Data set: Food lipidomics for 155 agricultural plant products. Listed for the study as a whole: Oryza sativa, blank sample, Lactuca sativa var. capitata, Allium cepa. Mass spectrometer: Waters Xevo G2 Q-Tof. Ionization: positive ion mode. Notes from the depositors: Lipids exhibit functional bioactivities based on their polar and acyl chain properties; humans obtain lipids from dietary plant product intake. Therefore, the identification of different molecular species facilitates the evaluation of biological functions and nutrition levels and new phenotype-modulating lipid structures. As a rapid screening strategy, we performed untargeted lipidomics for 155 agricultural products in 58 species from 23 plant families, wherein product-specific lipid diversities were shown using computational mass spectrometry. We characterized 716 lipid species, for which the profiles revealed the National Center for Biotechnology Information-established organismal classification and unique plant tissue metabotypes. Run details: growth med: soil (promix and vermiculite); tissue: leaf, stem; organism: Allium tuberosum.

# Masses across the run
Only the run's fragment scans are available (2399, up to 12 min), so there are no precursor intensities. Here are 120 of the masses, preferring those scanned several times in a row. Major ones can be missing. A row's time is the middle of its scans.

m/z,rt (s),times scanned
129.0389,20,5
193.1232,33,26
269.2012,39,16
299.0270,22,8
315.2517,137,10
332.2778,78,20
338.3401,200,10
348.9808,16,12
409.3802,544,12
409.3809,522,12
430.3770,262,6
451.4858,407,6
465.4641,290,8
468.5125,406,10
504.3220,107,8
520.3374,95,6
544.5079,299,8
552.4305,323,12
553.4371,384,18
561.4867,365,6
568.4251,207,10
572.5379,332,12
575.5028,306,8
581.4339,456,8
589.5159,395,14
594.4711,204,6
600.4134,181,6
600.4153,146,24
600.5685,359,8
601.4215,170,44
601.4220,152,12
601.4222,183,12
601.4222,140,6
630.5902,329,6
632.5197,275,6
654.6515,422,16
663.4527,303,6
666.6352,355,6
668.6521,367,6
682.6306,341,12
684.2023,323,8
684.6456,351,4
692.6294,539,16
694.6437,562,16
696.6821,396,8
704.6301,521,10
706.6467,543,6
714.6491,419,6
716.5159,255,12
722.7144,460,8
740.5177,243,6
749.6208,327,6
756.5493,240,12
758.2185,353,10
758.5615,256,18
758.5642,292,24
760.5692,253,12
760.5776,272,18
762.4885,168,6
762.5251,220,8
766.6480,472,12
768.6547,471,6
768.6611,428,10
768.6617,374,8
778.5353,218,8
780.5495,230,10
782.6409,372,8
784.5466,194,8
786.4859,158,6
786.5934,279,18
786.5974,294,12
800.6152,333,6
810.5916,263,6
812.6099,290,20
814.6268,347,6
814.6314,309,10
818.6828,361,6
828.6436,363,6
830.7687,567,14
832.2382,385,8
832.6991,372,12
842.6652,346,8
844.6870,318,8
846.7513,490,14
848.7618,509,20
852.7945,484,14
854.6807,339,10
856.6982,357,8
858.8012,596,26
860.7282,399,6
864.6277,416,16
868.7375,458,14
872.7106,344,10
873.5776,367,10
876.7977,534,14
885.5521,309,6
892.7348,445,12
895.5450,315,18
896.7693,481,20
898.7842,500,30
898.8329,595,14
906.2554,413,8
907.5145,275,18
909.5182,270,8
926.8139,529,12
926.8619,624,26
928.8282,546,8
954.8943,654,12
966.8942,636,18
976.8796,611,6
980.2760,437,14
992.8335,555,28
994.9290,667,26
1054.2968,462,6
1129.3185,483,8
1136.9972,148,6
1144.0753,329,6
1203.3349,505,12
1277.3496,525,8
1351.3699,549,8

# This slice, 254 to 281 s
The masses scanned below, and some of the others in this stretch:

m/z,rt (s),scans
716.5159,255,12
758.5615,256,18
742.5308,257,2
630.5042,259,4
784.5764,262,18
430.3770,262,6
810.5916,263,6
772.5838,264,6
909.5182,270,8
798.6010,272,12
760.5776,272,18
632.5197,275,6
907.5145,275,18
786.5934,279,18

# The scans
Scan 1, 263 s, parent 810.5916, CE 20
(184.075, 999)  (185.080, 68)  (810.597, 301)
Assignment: Likely formula C46H84NO8P ([M+H]+, ion C46H85NO8P+). A better scan would help confirm this. Confidence 0.89.

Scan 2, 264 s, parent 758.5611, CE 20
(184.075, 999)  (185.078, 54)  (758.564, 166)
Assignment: Probably PC 34:2, C42H80NO8P, as [M+H]+. A better scan would help confirm this. Confidence 0.88.

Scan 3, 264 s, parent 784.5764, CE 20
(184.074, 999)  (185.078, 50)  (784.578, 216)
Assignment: Likely formula C44H82NO8P ([M+H]+, ion C44H83NO8P+). Confidence 0.81.

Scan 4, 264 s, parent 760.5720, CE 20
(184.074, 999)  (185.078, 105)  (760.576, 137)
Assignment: Likely formula C42H82NO8P ([M+H]+, ion C42H83NO8P+). Confidence 0.80. Class: Glycerophospholipids. A better scan would help confirm this.

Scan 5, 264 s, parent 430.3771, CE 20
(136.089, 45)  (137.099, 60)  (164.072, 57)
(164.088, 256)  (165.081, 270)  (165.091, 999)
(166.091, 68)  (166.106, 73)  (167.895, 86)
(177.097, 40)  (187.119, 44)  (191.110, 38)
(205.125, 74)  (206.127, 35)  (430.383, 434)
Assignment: Tentative composition C29H49O2+. What was isolated is the M+1 isotope of that ion. Confidence 0.73.

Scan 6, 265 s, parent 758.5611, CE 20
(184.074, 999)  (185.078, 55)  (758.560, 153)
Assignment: Probably PC 34:2, C42H80NO8P, as [M+H]+. A better scan would help confirm this. Confidence 0.90.

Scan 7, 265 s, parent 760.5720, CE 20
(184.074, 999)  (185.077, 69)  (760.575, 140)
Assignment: Likely formula C42H82NO8P ([M+H]+, ion C42H83NO8P+). A better scan would help confirm this. Confidence 0.86.

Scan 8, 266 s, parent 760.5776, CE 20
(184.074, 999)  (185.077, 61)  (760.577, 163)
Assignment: Probably PC 34:1, C42H82NO8P, as [M+H]+. Confidence 0.87.

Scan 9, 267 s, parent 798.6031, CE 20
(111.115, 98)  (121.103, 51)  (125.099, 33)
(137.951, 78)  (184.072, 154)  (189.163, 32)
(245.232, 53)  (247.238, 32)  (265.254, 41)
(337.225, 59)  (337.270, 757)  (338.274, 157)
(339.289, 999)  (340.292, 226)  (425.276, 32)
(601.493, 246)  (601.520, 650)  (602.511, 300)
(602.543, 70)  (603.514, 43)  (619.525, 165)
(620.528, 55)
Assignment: Tentative composition C45H85NO8P+. Confidence 0.85. Class: Glycerophospholipids. A better scan would help confirm this.
Fragment ions: 184.072 C5H15NO4P+; 265.254 C18H33O+; 337.270 C21H37O3+; 339.289 C21H39O3+; 601.520 C39H69O4+

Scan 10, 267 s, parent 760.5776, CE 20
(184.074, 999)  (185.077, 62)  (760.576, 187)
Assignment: Probably PC 34:1, C42H82NO8P, as [M+H]+. Confidence 0.87.

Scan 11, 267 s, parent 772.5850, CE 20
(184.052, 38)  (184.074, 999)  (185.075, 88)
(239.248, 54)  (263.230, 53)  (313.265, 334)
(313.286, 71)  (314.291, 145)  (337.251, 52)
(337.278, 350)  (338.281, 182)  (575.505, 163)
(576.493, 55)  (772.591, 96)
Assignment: Tentative composition C43H83NO8P+. Confidence 0.56.
Fragment ions: 313.286 C23H37+; 575.505 C37H67O4+; 772.591 C43H83NO8P+ (precursor)

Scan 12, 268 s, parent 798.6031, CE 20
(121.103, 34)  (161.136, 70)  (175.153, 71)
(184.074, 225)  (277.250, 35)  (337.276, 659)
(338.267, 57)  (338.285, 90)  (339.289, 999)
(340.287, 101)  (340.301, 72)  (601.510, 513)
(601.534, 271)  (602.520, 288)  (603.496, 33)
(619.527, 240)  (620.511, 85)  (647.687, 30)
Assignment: Tentative composition C45H85NO8P+. Confidence 0.85. Class: Glycerophospholipids. A better scan would help confirm this.
Fragment ions: 337.276 C21H37O3+; 338.267 C20H36NO3+; 339.289 C21H39O3+; 340.287 C20H38NO3+; 340.301 C24H38N+

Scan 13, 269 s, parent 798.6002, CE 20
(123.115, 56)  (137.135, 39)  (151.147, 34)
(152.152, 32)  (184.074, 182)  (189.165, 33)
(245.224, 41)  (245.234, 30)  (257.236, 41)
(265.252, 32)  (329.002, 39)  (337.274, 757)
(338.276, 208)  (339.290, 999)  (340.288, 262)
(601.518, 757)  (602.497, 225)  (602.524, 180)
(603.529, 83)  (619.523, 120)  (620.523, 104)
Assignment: Tentative composition C45H85NO8P+. A better scan would help confirm this. Confidence 0.85.
Fragment ions: 123.115 C9H15+; 245.224 C18H29+; 337.274 C21H37O3+; 339.290 C21H39O3+; 601.518 C39H69O4+

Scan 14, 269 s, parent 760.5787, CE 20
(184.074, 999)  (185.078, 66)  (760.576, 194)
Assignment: Likely formula C42H82NO8P ([M+H]+, ion C42H83NO8P+). Confidence 0.88. Class: Glycerophospholipids.

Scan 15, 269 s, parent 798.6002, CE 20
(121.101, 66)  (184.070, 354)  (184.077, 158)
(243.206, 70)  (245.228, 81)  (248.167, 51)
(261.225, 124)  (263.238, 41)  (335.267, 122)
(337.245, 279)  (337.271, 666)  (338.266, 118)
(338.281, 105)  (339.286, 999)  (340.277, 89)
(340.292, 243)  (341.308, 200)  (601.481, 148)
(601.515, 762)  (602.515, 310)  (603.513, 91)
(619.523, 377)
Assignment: Tentative composition C45H85NO8P+. Confidence 0.85. Class: Glycerophospholipids. A better scan would help confirm this.
Fragment ions: 184.077 C12H10NO+; 245.228 C18H29+; 263.238 C18H31O+; 337.271 C21H37O3+; 338.266 C20H36NO3+; 339.286 C21H39O3+; 601.481 C38H65O5+; 602.515 C38H68NO4+

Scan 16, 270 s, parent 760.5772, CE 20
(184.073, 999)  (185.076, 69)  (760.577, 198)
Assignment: Likely formula C42H82NO8P ([M+H]+, ion C42H83NO8P+). Confidence 0.82. Class: Glycerophospholipids. A better scan would help confirm this.
Fragment ions: 184.073 C5H15NO4P+; 760.577 C42H83NO8P+ (precursor)

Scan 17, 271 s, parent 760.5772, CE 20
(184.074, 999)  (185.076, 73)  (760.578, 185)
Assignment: Likely formula C42H82NO8P ([M+H]+, ion C42H83NO8P+). A better scan would help confirm this. Confidence 0.82.

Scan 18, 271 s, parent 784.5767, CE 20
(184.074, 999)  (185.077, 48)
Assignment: Likely formula C44H82NO8P ([M+H]+, ion C44H83NO8P+). Confidence 0.81.

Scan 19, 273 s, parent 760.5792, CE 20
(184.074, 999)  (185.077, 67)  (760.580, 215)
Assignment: Likely formula C42H82NO8P ([M+H]+, ion C42H83NO8P+). Confidence 0.90. Class: Glycerophospholipids. A better scan would help confirm this.

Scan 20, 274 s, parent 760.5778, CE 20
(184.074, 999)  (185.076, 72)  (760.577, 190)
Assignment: Probably PC 34:1, C42H82NO8P, as [M+H]+. A better scan would help confirm this. Confidence 0.82.

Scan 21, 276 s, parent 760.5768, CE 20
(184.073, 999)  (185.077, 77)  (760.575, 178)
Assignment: Probably PC 34:1, C42H82NO8P, as [M+H]+. A better scan would help confirm this. Confidence 0.81.
Fragment ions: 184.073 C5H15NO4P+

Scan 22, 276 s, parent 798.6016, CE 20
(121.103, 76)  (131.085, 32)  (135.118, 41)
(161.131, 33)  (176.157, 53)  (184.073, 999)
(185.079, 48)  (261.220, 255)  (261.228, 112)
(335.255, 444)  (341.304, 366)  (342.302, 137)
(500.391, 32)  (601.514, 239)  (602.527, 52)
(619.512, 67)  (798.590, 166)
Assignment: Tentative composition C45H85NO8P+.
Fragment ions: 135.118 C10H15+; 184.073 C5H15NO4P+; 261.220 C18H29O+; 335.255 C21H35O3+; 341.304 C21H41O3+; 342.302 C20H40NO3+

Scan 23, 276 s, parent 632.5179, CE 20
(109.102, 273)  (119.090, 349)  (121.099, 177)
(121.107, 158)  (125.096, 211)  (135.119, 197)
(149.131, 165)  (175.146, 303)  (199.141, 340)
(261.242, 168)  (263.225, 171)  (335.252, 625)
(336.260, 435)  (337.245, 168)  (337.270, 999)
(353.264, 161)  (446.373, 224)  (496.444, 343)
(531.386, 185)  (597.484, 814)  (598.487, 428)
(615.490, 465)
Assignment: Tentative composition C39H70NO5+. Confidence 0.85. Class: Glycerolipids.
Fragment ions: 109.102 C8H13+; 125.096 C8H13O+; 149.131 C11H17+; 261.242 C15H33O3+; 337.270 C21H37O3+; 597.484 C39H65O4+; 598.487 C38H64NO4+

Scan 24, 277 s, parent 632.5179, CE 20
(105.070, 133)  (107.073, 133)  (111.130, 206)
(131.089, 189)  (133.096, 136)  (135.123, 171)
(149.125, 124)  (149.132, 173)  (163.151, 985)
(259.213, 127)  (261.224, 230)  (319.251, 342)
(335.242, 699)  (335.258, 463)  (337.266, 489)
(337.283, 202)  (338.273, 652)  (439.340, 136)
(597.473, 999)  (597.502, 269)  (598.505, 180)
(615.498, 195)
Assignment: Composition C39H70NO5+; not identified further. A better scan would help confirm this.

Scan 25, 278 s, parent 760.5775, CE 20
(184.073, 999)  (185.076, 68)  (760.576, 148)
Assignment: Likely formula C42H82NO8P ([M+H]+, ion C42H83NO8P+). Confidence 0.88. Class: Glycerophospholipids.
Fragment ions: 184.073 C5H15NO4P+

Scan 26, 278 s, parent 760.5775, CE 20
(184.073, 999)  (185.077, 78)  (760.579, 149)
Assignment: Tentatively the lipid PC 34:2 (C42H80NO8P, [M+H]+). What was isolated is the M+2 isotope of that ion. Confidence 0.62.

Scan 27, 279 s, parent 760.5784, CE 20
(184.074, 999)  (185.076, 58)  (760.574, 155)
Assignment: Probably PC 34:1, C42H82NO8P, as [M+H]+. A better scan would help confirm this. Confidence 0.81.

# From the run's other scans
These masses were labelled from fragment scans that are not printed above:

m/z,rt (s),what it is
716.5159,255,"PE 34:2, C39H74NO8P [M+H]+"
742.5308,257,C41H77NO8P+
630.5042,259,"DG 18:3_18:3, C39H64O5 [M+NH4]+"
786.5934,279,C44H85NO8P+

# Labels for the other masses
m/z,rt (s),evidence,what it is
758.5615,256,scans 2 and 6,"likely PC 34:2, C42H80NO8P [M+H]+"
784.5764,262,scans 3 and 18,probably C44H82NO8P [M+H]+
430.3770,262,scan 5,perhaps an isotope peak of C29H49O2+
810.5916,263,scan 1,probably C46H84NO8P [M+H]+
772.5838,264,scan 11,tentatively C43H83NO8P+
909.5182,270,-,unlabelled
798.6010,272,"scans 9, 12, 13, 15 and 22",tentatively C45H85NO8P+
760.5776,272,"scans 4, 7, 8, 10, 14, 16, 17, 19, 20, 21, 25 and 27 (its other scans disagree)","likely PC 34:1, C42H82NO8P [M+H]+"
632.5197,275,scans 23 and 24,tentatively C39H70NO5+
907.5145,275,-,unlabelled